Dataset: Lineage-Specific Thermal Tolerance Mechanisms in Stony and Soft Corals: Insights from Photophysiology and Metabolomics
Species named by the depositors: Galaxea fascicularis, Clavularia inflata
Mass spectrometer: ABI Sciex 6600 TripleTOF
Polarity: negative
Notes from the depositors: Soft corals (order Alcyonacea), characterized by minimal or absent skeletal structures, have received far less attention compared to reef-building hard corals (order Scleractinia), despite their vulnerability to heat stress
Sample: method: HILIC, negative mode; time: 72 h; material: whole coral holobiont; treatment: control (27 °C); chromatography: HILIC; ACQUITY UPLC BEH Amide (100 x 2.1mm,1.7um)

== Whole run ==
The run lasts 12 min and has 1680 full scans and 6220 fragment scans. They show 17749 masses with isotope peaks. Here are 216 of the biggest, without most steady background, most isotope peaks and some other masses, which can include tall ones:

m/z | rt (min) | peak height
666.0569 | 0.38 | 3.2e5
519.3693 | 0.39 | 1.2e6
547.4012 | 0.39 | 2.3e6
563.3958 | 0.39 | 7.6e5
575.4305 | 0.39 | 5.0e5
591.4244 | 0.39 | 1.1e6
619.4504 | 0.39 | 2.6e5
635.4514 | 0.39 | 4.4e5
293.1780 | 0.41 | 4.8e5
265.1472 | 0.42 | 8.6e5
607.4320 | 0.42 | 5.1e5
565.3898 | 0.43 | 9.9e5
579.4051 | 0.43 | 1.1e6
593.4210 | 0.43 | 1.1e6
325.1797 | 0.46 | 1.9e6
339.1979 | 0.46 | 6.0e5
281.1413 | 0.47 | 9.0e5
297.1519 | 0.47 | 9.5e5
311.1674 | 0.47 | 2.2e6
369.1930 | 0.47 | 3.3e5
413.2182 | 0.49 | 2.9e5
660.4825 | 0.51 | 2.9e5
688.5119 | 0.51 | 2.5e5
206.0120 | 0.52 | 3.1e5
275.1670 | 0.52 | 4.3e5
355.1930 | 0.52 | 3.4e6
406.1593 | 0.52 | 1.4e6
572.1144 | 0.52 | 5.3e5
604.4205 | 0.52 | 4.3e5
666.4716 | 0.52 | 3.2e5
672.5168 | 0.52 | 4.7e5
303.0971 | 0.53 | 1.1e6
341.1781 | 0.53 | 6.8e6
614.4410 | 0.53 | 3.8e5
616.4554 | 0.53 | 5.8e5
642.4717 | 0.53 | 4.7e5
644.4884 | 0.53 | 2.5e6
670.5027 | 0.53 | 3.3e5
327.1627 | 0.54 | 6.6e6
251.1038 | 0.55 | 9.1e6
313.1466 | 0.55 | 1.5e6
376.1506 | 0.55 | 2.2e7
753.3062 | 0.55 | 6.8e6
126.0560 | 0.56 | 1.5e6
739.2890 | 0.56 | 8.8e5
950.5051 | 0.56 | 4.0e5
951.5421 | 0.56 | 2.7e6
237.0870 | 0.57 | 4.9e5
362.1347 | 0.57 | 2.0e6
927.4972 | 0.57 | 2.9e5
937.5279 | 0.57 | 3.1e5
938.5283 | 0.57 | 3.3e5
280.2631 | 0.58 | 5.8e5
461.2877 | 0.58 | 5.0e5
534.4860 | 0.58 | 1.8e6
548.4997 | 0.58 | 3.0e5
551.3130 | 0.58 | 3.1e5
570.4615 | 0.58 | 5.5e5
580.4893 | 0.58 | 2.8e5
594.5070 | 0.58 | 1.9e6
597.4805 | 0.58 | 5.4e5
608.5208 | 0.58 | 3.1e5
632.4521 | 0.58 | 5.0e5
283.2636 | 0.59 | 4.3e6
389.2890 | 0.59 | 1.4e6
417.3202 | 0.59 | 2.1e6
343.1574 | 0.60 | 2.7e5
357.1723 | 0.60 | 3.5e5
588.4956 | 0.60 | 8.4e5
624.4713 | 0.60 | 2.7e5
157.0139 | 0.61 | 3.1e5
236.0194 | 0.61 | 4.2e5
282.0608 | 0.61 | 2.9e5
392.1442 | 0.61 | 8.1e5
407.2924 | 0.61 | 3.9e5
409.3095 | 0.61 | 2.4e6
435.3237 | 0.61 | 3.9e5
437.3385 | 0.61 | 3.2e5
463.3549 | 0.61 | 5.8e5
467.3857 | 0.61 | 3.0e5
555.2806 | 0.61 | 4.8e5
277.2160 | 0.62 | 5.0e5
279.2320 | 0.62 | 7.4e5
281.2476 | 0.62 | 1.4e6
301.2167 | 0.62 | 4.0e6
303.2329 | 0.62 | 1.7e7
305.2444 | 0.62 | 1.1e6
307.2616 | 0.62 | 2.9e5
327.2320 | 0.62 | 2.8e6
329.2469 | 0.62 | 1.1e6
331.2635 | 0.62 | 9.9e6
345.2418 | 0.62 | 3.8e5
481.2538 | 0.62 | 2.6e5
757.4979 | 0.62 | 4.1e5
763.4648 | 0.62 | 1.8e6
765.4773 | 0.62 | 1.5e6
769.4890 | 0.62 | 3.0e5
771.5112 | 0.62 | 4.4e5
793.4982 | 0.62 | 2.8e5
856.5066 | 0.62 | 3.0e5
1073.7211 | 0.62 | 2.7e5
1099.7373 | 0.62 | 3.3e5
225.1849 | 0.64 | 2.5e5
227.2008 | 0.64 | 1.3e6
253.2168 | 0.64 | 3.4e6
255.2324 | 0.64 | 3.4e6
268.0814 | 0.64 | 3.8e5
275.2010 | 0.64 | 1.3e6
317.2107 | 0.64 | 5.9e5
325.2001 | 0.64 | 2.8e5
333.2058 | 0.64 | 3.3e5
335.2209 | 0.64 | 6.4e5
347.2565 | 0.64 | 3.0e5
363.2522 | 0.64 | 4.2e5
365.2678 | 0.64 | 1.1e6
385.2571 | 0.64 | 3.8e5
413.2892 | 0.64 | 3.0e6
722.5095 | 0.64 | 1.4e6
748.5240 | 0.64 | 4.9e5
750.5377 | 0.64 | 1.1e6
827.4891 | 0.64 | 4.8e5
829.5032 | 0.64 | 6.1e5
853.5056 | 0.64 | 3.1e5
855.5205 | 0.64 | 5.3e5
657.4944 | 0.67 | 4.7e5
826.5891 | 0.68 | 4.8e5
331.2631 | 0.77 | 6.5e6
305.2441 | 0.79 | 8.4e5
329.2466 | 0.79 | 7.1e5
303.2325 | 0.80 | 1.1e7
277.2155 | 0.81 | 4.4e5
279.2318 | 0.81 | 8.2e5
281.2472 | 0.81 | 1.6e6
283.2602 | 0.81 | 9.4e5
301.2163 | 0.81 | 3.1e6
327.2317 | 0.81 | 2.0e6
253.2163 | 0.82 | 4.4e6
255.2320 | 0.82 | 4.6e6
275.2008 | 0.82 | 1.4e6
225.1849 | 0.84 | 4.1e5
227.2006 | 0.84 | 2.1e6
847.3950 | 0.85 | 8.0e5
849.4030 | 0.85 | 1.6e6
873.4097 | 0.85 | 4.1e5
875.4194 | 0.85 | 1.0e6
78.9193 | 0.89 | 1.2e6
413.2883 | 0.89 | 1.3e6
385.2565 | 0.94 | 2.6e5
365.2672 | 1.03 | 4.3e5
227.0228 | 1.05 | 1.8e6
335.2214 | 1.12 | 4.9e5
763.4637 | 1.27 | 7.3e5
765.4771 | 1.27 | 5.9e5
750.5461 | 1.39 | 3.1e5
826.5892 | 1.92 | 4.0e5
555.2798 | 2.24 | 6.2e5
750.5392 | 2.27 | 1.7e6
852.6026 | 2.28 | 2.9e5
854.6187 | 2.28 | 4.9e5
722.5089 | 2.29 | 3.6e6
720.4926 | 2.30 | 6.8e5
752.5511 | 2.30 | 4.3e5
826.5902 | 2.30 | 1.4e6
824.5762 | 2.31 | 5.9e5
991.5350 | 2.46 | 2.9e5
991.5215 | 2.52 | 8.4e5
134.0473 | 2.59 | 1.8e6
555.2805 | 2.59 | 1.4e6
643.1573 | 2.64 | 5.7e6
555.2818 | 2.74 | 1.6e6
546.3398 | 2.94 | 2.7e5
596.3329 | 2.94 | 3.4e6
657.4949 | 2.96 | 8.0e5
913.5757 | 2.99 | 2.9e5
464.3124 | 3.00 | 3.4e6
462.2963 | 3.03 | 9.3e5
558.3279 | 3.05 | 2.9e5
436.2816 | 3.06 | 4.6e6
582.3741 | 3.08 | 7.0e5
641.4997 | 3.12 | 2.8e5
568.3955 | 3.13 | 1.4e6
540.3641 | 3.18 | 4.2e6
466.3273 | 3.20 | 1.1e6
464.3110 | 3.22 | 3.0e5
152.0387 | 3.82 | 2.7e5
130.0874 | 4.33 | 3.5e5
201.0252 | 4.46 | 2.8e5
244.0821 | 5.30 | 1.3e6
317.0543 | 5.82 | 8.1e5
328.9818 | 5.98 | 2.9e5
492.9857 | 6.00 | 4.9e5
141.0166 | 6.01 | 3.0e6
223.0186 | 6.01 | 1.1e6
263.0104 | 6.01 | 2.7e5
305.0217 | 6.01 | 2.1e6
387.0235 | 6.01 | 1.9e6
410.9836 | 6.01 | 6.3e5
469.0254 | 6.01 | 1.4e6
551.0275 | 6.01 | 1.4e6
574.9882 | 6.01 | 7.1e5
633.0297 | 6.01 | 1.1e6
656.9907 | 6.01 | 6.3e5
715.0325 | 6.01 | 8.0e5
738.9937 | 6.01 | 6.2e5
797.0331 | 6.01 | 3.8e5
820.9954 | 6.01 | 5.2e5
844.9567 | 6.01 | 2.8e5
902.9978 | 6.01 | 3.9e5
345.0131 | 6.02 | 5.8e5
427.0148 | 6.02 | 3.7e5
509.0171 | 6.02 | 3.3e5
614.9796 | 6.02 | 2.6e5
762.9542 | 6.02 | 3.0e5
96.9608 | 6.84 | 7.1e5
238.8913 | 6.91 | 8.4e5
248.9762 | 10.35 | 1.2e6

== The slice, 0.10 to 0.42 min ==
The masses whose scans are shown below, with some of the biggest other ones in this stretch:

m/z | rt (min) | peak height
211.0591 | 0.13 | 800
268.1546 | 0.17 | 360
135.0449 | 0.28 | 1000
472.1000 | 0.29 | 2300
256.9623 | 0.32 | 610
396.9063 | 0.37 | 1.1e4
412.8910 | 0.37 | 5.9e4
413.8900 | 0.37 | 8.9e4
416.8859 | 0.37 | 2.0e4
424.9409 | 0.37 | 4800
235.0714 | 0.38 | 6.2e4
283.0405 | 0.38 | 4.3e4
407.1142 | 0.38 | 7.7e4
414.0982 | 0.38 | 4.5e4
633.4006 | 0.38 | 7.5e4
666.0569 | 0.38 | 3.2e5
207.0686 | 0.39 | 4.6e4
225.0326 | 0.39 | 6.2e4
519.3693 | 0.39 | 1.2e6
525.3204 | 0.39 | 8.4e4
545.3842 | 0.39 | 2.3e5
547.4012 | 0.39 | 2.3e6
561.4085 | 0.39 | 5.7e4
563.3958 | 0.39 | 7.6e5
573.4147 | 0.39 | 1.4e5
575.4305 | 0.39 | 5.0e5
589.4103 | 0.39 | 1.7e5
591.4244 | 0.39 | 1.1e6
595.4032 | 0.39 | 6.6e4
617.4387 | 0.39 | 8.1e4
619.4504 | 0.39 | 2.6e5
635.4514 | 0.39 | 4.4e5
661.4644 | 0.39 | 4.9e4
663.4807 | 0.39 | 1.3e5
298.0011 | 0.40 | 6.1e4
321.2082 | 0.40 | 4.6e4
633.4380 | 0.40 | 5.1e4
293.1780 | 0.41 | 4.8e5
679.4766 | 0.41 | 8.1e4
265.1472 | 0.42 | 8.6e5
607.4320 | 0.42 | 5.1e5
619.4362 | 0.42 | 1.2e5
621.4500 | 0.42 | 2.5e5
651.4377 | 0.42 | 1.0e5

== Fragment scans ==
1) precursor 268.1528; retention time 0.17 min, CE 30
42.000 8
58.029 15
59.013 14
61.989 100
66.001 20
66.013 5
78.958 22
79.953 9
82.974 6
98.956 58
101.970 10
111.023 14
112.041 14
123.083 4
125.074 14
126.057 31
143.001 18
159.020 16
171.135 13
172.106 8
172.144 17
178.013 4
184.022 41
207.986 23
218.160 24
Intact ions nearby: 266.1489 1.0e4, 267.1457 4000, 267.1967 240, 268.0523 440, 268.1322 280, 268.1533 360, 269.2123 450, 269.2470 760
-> By mass alone: 125.074 C6H9N2O-, 112.041 C5H6NO2-, 59.013 C2H3O2-, 58.029 C2H4NO-. The spectrum may be mixed.

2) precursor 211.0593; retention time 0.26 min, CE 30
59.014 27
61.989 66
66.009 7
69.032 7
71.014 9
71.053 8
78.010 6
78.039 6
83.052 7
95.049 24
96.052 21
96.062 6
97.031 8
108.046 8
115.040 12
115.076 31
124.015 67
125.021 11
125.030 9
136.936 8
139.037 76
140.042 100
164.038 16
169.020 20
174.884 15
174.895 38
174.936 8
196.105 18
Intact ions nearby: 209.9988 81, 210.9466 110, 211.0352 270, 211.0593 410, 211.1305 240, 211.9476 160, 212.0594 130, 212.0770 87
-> Ion formula probably C10H11O5-. Some main peaks are unassigned, so the spectrum may be mixed. The spectrum may be mixed.

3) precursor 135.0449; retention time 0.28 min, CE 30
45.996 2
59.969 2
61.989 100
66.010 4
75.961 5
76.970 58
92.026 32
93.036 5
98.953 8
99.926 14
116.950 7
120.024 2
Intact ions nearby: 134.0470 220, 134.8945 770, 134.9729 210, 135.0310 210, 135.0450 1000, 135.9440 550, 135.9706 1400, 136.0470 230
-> Ion formula probably C8H7O2-. Some main peaks are unassigned, so the spectrum may be mixed. The spectrum may be mixed.

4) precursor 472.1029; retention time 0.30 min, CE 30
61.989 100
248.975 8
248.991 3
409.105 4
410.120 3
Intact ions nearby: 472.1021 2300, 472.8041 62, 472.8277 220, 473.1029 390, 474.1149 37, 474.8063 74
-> Candidate ion formulas, none certain: C19H22NO13- 0.10.

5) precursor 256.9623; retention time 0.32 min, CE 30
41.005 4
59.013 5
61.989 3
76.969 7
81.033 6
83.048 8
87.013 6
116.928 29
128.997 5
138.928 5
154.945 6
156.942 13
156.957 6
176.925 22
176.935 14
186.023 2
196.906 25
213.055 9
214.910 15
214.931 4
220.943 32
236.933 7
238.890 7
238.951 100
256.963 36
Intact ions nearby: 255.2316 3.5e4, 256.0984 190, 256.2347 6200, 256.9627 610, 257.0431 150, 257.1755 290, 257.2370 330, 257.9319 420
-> Losses from the precursor: H2O to 238.951, 2 H2O to 220.943. Candidate ion formulas, none certain: C5H6ClN2O6S- 0.76. Assuming C5H6ClN2O6S-: fragments: 238.951 C5H4ClN2O5S-, 220.943 C5H2ClN2O4S-, 176.925 CH2ClO6S-, 128.997 C2H6ClO4-, 81.033 C5H5O-, 76.969 CHO2S-, 59.013 C2H3O2-. The spectrum may be mixed.

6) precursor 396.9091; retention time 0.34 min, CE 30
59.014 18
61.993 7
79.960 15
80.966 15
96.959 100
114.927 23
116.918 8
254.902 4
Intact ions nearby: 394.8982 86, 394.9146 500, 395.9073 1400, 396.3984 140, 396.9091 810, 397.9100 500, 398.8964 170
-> Reads as inorganic or metal-containing ion. Confidence 0.80.

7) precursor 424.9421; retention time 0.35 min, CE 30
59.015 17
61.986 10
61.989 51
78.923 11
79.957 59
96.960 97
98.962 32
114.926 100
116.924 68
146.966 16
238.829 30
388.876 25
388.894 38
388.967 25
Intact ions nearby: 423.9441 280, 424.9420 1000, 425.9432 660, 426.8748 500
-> Losses from the precursor: HCl to 388.967. By mass alone: 59.015 C2H3O2-.

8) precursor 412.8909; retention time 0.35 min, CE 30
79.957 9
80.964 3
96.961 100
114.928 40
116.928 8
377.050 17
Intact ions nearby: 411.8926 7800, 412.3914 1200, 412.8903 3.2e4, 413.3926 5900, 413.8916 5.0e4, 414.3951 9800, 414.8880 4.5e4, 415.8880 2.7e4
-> Reads as inorganic or metal-containing ion. Confidence 0.80.

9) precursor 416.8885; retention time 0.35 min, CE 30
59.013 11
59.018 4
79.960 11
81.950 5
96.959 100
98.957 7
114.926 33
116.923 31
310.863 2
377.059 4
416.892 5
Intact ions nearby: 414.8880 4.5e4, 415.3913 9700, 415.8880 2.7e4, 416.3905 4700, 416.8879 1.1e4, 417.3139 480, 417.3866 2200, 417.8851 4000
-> Reads as inorganic or metal-containing ion. Confidence 0.80.

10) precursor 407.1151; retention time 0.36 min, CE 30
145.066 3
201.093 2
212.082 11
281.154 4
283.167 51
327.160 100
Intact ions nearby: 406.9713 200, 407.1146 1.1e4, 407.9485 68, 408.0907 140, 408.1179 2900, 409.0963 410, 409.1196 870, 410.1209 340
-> C20H23O7S-; most likely C20H24O7S as [M-H]-. No structure assigned. Confidence 0.89.
Peak formulas, by exact mass:
  283.167 = C19H23O2- (CO5S lost)
  327.160 = C20H23O4- (SO3 lost)

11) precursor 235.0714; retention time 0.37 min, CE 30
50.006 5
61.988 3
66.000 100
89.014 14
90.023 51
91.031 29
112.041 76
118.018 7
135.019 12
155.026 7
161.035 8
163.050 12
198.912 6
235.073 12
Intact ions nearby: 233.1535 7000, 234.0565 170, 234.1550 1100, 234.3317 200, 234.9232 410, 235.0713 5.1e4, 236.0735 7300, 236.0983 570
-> [M-H]- of C11H12N2O4, probably diethyl (E)-2,4-dicyanopent-2-enedioate, CCOC(=O)C(C#N)=CC(C#N)C(=O)OCC. Confidence 0.73. Likely class: Carboxylic acids and derivatives.
Candidates for C11H12N2O4 [M-H]-, with the chance of each:
  0.73 diethyl (E)-2,4-dicyanopent-2-enedioate, CCOC(=O)C(C#N)=CC(C#N)C(=O)OCC
  0.27 not listed
Peak formulas, by exact mass:
  66.000 = C3NO- (C8H11NO3 lost)
  91.031 = C5H3N2- (C6H8O4 lost)
  112.041 = C5H6NO2- (*C(C#N)C(=O)OCC)
  161.035 = C8H5N2O2- (C3H6O2 lost)
  163.050 = C8H7N2O2- (C3H4O2 lost)
  235.073 = C11H11N2O4- precursor

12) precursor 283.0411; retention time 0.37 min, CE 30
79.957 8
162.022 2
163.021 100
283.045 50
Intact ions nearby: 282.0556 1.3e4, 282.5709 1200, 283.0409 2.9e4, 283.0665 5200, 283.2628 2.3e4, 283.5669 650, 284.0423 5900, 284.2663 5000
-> Candidate ion formulas, none certain: C16H11O3S- 0.68; C10H12N4O2PS- 0.11. The first would be C16H12O3S as [M-H]-. The spectrum may be mixed.

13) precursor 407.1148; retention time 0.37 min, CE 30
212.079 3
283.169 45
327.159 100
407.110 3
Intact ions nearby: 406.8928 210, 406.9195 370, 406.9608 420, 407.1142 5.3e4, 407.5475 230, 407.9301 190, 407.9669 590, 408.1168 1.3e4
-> C20H23O7S-; most likely C20H24O7S as [M-H]-. No structure assigned. Confidence 0.89.
Peak formulas, by exact mass:
  283.169 = C19H23O2- (CO5S lost)
  327.159 = C20H23O4- (SO3 lost)

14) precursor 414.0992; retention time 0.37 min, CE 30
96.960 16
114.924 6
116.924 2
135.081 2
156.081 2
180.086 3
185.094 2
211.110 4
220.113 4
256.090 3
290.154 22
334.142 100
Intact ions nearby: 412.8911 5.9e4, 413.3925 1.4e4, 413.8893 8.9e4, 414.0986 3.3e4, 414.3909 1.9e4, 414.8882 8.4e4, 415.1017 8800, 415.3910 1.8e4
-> Losses from the precursor: SO3 to 334.142. Candidate ion formulas, none certain: C21H20NO6S- 0.46; C13H24N3O8S2- 0.27. The spectrum may be mixed.

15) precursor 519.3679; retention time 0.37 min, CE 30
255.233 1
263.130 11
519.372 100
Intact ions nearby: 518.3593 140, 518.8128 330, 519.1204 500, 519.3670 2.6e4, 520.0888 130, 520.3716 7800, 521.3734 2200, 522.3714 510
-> Ion formula C31H51O6-; adduct and structure open. A better scan would help confirm this. Confidence 0.95.
Peak formulas, by exact mass:
  255.233 = C16H31O2-
  263.130 = C15H19O4-
  519.372 = C31H51O6- precursor

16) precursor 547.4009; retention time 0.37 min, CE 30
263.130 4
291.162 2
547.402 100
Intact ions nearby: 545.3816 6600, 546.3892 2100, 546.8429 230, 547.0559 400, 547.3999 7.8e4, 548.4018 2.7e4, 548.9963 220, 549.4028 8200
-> Ion formula probably C33H55O6-. A better scan would help confirm this. Confidence 0.83.
Peak formulas, by exact mass:
  263.130 = C15H19O4-
  291.162 = C17H23O4-
  547.402 = C33H55O6- precursor

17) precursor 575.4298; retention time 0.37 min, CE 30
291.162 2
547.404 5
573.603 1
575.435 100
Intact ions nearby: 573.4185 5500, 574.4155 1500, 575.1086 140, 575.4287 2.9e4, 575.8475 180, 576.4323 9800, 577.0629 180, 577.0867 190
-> Ion formula probably C35H59O6-. Confidence 0.52.
Peak formulas, by exact mass:
  291.162 = C17H23O4-
  547.404 = C33H55O6- (C2H4 lost)
  575.435 = C35H59O6- precursor

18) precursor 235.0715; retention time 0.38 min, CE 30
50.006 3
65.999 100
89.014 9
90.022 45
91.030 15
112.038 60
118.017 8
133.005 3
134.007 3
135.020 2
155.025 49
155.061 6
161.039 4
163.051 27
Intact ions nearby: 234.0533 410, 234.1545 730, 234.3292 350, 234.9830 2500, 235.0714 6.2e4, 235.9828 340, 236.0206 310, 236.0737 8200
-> [M-H]- of C11H12N2O4, probably diethyl (E)-2,4-dicyanopent-2-enedioate, CCOC(=O)C(C#N)=CC(C#N)C(=O)OCC. Confidence 0.72.
Candidates for C11H12N2O4 [M-H]-, with the chance of each:
  0.72 diethyl (E)-2,4-dicyanopent-2-enedioate, CCOC(=O)C(C#N)=CC(C#N)C(=O)OCC
  0.28 not listed
Peak formulas, by exact mass:
  65.999 = C3NO- (C8H11NO3 lost)
  91.030 = C5H3N2- (C6H8O4 lost)
  155.061 = C10H7N2- (CH4O4 lost)
  163.051 = C8H7N2O2- (C3H4O2 lost)

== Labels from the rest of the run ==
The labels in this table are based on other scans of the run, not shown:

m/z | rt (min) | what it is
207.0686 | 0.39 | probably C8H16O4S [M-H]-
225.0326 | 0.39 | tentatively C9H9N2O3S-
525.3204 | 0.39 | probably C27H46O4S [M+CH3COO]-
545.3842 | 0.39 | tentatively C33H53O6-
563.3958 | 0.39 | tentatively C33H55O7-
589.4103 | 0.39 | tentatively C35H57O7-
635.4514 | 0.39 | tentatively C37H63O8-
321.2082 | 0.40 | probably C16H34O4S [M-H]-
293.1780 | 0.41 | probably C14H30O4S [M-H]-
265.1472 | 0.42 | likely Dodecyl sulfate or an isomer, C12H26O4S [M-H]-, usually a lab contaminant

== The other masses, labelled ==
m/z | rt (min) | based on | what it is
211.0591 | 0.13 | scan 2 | tentatively C10H11O5- (the spectrum may be mixed)
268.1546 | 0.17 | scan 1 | unknown
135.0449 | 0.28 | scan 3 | tentatively C8H7O2- (the spectrum may be mixed)
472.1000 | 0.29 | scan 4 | unknown
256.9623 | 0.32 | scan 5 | unknown
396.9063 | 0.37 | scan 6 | probably an inorganic or metal-containing ion
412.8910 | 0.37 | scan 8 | probably an inorganic or metal-containing ion
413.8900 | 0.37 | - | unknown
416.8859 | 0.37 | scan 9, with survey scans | probably an isotope peak of 415.8871
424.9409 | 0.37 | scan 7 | unknown
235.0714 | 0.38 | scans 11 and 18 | likely diethyl (E)-2,4-dicyanopent-2-enedioate, C11H12N2O4 [M-H]-
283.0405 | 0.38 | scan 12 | unknown
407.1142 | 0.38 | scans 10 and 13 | probably C20H24O7S [M-H]-
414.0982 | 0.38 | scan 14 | unknown
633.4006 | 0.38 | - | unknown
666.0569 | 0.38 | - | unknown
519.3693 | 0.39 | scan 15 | probably C31H51O6-
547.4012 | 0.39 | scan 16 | tentatively C33H55O6-
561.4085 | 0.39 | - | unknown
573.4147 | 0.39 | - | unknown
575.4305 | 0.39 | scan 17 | tentatively C35H59O6-
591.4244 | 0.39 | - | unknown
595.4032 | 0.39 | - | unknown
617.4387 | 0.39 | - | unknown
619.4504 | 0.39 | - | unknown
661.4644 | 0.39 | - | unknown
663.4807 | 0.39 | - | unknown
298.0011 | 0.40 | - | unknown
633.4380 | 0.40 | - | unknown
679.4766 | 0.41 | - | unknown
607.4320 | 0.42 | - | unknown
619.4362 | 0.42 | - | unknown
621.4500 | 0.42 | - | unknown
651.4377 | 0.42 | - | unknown